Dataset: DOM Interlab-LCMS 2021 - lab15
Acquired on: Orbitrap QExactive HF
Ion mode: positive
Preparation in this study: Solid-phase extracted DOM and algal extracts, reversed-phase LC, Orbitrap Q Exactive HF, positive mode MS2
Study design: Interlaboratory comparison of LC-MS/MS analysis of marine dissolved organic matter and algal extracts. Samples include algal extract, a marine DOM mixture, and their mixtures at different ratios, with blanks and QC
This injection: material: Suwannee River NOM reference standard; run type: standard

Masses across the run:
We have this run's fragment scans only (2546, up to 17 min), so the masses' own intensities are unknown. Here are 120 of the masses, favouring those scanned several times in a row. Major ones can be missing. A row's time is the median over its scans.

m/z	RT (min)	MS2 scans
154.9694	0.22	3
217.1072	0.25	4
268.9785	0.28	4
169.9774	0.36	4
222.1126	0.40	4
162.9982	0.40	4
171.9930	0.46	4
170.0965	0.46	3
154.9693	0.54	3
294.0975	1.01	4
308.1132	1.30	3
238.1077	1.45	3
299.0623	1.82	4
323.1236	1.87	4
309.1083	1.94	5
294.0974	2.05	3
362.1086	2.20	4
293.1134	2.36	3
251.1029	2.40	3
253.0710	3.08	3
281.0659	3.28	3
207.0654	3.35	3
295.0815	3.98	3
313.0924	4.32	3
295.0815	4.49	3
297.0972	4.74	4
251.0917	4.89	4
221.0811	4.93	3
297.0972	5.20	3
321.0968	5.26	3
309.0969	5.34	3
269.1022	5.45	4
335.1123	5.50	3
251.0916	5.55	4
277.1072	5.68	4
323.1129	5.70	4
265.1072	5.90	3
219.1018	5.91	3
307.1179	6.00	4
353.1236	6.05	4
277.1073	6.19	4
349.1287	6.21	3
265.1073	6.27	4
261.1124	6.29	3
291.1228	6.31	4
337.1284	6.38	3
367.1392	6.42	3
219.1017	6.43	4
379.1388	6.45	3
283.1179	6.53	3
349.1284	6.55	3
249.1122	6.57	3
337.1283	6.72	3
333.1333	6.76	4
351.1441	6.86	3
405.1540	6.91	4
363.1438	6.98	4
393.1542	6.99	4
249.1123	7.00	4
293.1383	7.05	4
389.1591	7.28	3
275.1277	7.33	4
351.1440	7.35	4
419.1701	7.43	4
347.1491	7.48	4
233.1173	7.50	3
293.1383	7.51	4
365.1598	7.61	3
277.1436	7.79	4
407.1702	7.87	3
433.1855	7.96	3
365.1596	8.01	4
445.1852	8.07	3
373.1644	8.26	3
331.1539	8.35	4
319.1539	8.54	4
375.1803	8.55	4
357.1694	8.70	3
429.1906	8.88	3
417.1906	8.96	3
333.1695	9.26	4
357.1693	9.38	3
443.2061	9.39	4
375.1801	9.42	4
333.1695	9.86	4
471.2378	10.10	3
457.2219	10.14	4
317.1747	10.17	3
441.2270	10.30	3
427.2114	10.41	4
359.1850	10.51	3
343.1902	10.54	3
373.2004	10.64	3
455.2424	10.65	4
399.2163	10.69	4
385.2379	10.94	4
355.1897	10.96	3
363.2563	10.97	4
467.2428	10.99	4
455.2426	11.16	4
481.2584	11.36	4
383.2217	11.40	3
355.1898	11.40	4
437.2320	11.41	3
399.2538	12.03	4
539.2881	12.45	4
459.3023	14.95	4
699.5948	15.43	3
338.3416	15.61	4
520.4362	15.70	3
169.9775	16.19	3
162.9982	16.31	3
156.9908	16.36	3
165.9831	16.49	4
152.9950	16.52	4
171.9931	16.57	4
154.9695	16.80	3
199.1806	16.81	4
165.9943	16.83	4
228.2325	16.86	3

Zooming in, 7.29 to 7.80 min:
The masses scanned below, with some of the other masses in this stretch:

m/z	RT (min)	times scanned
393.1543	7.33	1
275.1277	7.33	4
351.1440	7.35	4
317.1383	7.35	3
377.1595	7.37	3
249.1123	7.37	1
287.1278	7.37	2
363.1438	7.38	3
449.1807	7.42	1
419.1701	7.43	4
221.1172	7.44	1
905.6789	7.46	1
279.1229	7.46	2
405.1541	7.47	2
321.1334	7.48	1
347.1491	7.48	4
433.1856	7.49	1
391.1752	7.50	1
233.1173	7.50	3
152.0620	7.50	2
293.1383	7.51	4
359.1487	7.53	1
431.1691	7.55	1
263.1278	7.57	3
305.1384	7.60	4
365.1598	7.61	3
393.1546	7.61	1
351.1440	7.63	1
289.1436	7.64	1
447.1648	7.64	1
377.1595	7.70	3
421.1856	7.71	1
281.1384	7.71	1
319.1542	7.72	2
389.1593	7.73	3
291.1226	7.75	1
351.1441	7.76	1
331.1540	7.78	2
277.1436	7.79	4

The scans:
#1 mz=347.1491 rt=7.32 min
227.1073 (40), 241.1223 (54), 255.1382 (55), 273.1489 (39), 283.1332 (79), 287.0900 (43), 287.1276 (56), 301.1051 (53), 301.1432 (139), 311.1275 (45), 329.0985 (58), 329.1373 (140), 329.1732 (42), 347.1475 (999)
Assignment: Precursor loses CH2O2 + H2O to 283.1332, C2H2O3 to 273.1489. No confident formula. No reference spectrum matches.

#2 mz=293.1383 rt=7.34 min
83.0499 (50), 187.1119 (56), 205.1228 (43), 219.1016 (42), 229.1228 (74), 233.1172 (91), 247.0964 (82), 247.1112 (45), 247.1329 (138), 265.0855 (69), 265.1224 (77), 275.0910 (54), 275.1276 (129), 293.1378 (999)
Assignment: Precursor loses CH2O2 to 247.1329, C2H6O to 247.0964, C2H4O2 to 233.1172, CH2O2 + H2O to 229.1228. Low-mass fragments fit 83.0499 C5H7O+. No confident formula. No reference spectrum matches.

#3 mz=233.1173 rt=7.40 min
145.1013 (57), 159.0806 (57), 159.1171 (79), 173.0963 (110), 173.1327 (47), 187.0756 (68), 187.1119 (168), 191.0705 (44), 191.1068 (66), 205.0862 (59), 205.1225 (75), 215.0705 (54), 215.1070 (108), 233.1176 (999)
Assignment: Composition C14H17O3+; not identified further. (p = 1.00).
Peak formulas, by exact mass: 145.1013 C11H13+ (C3H4O3 lost) | 159.0806 C11H11O+ (C3H6O2 lost) | 159.1171 C12H15+ (C2H2O3 lost) | 173.0963 C12H13O+ (C2H4O2 lost) | 187.0756 C12H11O2+ (C2H6O lost) | 187.1119 C13H15O+ (CH2O2 lost) | 191.0705 C11H11O3+ (C3H6 lost) | 191.1068 C12H15O2+ (C2H2O lost) | 205.0862 C12H13O3+ (C2H4 lost) | 205.1225 C13H17O2+ (CO lost) | 215.1070 C14H15O2+ (H2O lost) | 233.1176 C14H17O3+ precursor

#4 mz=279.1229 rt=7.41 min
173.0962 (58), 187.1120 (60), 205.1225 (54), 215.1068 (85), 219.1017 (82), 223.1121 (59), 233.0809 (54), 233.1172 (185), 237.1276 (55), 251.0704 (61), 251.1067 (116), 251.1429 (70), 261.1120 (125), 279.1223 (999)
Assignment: C15H19O5+; most likely C15H18O5 as [M+H]+. No structure assigned.

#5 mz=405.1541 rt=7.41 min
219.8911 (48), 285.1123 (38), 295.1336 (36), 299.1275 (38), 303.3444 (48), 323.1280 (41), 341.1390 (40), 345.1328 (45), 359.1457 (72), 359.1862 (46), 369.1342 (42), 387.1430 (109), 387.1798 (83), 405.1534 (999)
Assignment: Precursor loses 2 H2O to 369.1342, CH2O2 + H2O to 341.1390. No confident formula. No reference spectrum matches.

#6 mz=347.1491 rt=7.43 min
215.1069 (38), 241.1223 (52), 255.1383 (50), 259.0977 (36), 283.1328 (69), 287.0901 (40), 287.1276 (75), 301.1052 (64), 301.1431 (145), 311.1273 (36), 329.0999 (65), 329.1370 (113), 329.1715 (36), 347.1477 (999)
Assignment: Precursor loses C5H8O4 to 215.1069. No confident formula. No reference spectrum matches.

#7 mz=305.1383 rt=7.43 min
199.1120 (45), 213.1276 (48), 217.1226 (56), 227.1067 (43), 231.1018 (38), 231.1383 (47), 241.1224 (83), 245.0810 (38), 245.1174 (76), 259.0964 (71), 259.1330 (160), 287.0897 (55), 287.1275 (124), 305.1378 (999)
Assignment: Precursor loses CH2O2 to 259.1330, C2H4O2 to 245.1174, CH2O2 + H2O to 241.1224, C2H2O3 to 231.1383. No confident formula. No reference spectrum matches.

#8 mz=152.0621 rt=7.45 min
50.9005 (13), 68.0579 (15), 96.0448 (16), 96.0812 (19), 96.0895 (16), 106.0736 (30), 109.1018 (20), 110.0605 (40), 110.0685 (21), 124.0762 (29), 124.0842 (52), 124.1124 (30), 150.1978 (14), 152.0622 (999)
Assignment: No confident formula. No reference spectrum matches.

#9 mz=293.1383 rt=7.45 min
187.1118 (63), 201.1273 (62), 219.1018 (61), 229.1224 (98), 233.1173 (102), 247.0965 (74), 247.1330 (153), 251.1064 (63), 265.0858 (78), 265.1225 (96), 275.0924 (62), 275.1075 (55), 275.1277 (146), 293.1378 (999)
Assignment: Composition C16H21O5+; not identified further. (p = 1.00).
Peak formulas, by exact mass: 187.1118 C13H15O+ | 201.1273 C14H17O+ (C2H4O4 lost) | 219.1018 C13H15O3+ (C3H6O2 lost) | 229.1224 C15H17O2+ (CH2O2 + H2O lost) | 233.1173 C14H17O3+ (C2H4O2 lost) | 247.1330 C15H19O3+ (CH2O2 lost) | 293.1378 C16H21O5+ precursor

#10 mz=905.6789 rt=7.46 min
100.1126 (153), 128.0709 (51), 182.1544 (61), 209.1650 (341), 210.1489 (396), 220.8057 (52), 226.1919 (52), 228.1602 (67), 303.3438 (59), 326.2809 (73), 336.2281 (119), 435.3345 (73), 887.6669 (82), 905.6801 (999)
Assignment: C48H89N8O8+; most likely C48H88N8O8 as [M+H]+. No structure assigned. (p = 0.75).
Peak formulas, by exact mass: 100.1126 C6H14N+ | 128.0709 C6H10NO2+ | 182.1544 C11H20NO+ | 209.1650 C12H21N2O+ | 210.1489 C12H20NO2+ | 226.1919 C12H24N3O+ | 228.1602 C12H22NO3+ | 326.2809 C18H36N3O2+ | 905.6801 C48H89N8O8+ precursor
Candidates for C48H88N8O8 [M+H]+, with the chance of each: O=C1CCCCC(=O)NCCCCCCNC(=O)CCCCC(=O)NCCCCCCNC(=O)CCCCC(=O)NCCCCCCNC(=O)CCCCC(=O)NCCCCCCN1 (0.43) | other (0.57)

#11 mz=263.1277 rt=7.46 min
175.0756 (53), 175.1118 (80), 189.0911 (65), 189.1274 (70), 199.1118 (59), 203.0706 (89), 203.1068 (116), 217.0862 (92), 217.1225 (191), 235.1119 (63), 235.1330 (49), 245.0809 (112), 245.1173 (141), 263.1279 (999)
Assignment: Composition C15H19O4+; not identified further. (p = 1.00).
Peak formulas, by exact mass: 175.0756 C11H11O2+ (C4H8O2 lost) | 175.1118 C12H15O+ (C3H4O3 lost) | 189.0911 C12H13O2+ (C3H6O2 lost) | 189.1274 C13H17O+ (C2H2O3 lost) | 199.1118 C14H15O+ (CH2O2 + H2O lost) | 203.0706 C12H11O3+ (C3H8O lost) | 203.1068 C13H15O2+ (C2H4O2 lost) | 217.0862 C13H13O3+ (C2H6O lost) | 217.1225 C14H17O2+ (CH2O2 lost) | 235.1330 C14H19O3+ (CO lost) | 245.1173 C15H17O3+ (H2O lost) | 263.1279 C15H19O4+ precursor

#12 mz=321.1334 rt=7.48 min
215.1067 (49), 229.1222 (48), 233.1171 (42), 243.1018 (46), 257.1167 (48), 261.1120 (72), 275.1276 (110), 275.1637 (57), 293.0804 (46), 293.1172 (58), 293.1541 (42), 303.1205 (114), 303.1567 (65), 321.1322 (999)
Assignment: No confident formula. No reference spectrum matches.

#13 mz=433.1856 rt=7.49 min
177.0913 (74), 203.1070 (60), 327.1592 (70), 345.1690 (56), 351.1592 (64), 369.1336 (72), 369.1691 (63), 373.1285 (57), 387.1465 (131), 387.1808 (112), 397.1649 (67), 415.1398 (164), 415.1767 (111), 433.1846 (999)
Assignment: Precursor loses H2O to 415.1767, CH2O2 to 387.1808, C2H6O to 387.1465. No confident formula. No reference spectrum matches.

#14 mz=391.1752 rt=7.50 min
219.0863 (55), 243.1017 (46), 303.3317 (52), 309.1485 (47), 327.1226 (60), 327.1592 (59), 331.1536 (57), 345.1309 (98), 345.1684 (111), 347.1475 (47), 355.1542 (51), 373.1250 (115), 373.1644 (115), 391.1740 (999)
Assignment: No confident formula. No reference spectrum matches.

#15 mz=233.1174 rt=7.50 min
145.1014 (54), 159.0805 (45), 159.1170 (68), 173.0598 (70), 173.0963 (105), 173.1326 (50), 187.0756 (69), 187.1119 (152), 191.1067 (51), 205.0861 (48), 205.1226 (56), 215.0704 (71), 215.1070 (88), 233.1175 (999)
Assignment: Composition C14H17O3+; not identified further. (p = 1.00).
Peak formulas, by exact mass: 145.1014 C11H13+ (C3H4O3 lost) | 159.0805 C11H11O+ (C3H6O2 lost) | 159.1170 C12H15+ (C2H2O3 lost) | 173.0598 C11H9O2+ (C3H8O lost) | 173.0963 C12H13O+ (C2H4O2 lost) | 187.0756 C12H11O2+ (C2H6O lost) | 187.1119 C13H15O+ (CH2O2 lost) | 191.1067 C12H15O2+ (C2H2O lost) | 205.0861 C12H13O3+ (C2H4 lost) | 205.1226 C13H17O2+ (CO lost) | 215.1070 C14H15O2+ (H2O lost) | 233.1175 C14H17O3+ precursor

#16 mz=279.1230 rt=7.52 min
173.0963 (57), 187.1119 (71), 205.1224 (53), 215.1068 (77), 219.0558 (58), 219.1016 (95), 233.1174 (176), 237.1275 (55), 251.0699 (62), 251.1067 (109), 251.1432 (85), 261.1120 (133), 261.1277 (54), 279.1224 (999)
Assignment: C15H19O5+; most likely C15H18O5 as [M+H]+. No structure assigned.

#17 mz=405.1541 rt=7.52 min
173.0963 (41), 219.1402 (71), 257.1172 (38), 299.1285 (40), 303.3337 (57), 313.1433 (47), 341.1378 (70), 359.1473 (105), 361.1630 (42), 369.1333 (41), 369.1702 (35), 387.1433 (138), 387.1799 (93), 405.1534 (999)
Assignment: No confident formula. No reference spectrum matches.

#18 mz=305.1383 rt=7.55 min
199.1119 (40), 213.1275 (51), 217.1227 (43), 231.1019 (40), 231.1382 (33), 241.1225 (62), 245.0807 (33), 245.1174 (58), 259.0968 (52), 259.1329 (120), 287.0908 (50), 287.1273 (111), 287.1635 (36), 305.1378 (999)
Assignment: Precursor loses CH2O2 to 259.1329, C2H6O to 259.0968, C2H4O2 to 245.1174, CH2O2 + H2O to 241.1225. No confident formula. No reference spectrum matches.

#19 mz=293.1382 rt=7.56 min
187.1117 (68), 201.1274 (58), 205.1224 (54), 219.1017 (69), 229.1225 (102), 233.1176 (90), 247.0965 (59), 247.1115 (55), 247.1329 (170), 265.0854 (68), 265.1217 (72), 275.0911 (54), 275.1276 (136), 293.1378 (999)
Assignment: Precursor loses H2O to 275.1276, CH2O2 to 247.1329, C2H4O2 to 233.1176, CH2O2 + H2O to 229.1225. No confident formula. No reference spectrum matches.

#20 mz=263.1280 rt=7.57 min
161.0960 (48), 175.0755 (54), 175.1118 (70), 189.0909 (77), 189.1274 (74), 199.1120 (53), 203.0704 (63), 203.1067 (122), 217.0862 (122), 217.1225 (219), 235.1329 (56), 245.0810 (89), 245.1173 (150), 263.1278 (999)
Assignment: Composition C15H19O4+; not identified further. (p = 1.00).
Peak formulas, by exact mass: 161.0960 C11H13O+ | 175.0755 C11H11O2+ (C4H8O2 lost) | 175.1118 C12H15O+ (C3H4O3 lost) | 189.0909 C12H13O2+ (C3H6O2 lost) | 189.1274 C13H17O+ (C2H2O3 lost) | 199.1120 C14H15O+ (CH2O2 + H2O lost) | 203.0704 C12H11O3+ (C3H8O lost) | 203.1067 C13H15O2+ (C2H4O2 lost) | 217.0862 C13H13O3+ (C2H6O lost) | 217.1225 C14H17O2+ (CH2O2 lost) | 235.1329 C14H19O3+ (CO lost) | 245.1173 C15H17O3+ (H2O lost) | 263.1278 C15H19O4+ precursor

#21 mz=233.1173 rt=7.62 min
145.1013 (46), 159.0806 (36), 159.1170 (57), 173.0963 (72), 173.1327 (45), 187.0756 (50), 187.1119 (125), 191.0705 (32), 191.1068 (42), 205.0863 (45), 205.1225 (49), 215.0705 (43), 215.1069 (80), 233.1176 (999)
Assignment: Composition C14H17O3+; not identified further. (p = 1.00).
Peak formulas, by exact mass: 145.1013 C11H13+ (C3H4O3 lost) | 159.0806 C11H11O+ (C3H6O2 lost) | 159.1170 C12H15+ (C2H2O3 lost) | 173.0963 C12H13O+ (C2H4O2 lost) | 187.0756 C12H11O2+ (C2H6O lost) | 187.1119 C13H15O+ (CH2O2 lost) | 191.0705 C11H11O3+ (C3H6 lost) | 191.1068 C12H15O2+ (C2H2O lost) | 205.0863 C12H13O3+ (C2H4 lost) | 205.1225 C13H17O2+ (CO lost) | 215.1069 C14H15O2+ (H2O lost) | 233.1176 C14H17O3+ precursor

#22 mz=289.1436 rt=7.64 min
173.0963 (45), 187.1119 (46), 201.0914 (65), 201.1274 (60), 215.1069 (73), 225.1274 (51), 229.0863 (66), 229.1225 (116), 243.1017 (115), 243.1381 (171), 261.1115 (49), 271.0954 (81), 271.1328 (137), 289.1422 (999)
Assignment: Precursor loses CH2O2 to 243.1381, C2H6O to 243.1017, C2H4O2 to 229.1225, CH2O2 + H2O to 225.1274. No confident formula. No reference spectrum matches.

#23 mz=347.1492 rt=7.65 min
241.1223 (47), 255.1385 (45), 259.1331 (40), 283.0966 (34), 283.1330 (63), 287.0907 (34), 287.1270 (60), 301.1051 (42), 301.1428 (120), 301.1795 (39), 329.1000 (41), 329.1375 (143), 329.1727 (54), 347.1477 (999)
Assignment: No confident formula. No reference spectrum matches.

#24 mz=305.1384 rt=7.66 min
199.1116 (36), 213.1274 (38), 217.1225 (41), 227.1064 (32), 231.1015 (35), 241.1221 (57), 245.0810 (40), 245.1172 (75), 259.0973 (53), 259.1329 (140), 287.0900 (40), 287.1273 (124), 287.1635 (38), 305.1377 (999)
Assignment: Precursor loses CH2O2 to 259.1329, C2H6O to 259.0973, C2H4O2 to 245.1172. No confident formula. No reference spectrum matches.

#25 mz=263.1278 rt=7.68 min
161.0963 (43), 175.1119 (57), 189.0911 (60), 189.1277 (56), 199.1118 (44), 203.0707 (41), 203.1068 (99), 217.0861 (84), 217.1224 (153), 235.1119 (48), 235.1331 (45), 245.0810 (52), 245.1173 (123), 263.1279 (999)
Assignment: Composition C15H19O4+; not identified further. (p = 1.00).
Peak formulas, by exact mass: 161.0963 C11H13O+ | 175.1119 C12H15O+ (C3H4O3 lost) | 189.0911 C12H13O2+ (C3H6O2 lost) | 189.1277 C13H17O+ (C2H2O3 lost) | 199.1118 C14H15O+ (CH2O2 + H2O lost) | 203.0707 C12H11O3+ (C3H8O lost) | 203.1068 C13H15O2+ (C2H4O2 lost) | 217.0861 C13H13O3+ (C2H6O lost) | 217.1224 C14H17O2+ (CH2O2 lost) | 235.1331 C14H19O3+ (CO lost) | 245.1173 C15H17O3+ (H2O lost) | 263.1279 C15H19O4+ precursor

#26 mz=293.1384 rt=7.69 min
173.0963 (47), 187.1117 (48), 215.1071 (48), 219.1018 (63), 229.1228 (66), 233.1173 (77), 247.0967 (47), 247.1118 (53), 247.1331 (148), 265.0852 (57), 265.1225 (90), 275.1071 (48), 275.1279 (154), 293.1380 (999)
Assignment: Composition C16H21O5+; not identified further. (p = 1.00).
Peak formulas, by exact mass: 173.0963 C12H13O+ | 187.1117 C13H15O+ | 215.1071 C14H15O2+ (C2H6O3 lost) | 219.1018 C13H15O3+ (C3H6O2 lost) | 229.1228 C15H17O2+ (CH2O2 + H2O lost) | 233.1173 C14H17O3+ (C2H4O2 lost) | 247.0967 C14H15O4+ (C2H6O lost) | 247.1331 C15H19O3+ (CH2O2 lost) | 275.1279 C16H19O4+ (H2O lost) | 293.1380 C16H21O5+ precursor

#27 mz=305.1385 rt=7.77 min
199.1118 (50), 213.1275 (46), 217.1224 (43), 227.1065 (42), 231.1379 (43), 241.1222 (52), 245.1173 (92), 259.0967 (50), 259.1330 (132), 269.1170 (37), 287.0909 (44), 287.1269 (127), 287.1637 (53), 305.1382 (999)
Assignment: Composition C17H21O5+; not identified further. (p = 1.00).
Peak formulas, by exact mass: 199.1118 C14H15O+ | 213.1275 C15H17O+ (C2H4O4 lost) | 217.1224 C14H17O2+ (C3H4O3 lost) | 245.1173 C15H17O3+ (C2H4O2 lost) | 259.0967 C15H15O4+ (C2H6O lost) | 259.1330 C16H19O3+ (CH2O2 lost) | 305.1382 C17H21O5+ precursor

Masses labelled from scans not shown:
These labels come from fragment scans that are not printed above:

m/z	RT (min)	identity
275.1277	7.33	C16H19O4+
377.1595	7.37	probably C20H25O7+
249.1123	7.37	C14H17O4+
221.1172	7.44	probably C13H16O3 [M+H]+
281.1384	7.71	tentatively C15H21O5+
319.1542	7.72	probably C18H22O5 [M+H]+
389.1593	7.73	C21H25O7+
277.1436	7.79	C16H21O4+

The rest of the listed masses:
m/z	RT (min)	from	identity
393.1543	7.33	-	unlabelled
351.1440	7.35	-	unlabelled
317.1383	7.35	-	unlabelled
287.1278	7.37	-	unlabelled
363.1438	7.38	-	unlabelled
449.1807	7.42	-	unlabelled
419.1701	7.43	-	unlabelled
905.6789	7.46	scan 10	probably C48H88N8O8 [M+H]+
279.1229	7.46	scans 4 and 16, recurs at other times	probably C15H18O5 [M+H]+ (perhaps background, or a peak's tail)
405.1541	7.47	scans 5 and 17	unlabelled
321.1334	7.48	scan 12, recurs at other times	unlabelled (perhaps background, or a peak's tail)
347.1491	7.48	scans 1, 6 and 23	unlabelled
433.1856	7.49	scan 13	unlabelled
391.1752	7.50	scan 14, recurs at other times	unlabelled (perhaps background, or a peak's tail)
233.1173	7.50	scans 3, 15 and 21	C14H17O3+
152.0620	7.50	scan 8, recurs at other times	unlabelled (perhaps background, or a peak's tail)
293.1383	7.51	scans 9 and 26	C16H21O5+
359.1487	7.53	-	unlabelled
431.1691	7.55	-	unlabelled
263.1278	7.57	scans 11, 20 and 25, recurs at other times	C15H19O4+ (perhaps background, or a peak's tail)
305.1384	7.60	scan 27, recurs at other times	C17H21O5+ (perhaps background, or a peak's tail)
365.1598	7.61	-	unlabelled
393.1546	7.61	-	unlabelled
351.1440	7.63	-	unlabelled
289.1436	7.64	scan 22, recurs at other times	unlabelled (perhaps background, or a peak's tail)
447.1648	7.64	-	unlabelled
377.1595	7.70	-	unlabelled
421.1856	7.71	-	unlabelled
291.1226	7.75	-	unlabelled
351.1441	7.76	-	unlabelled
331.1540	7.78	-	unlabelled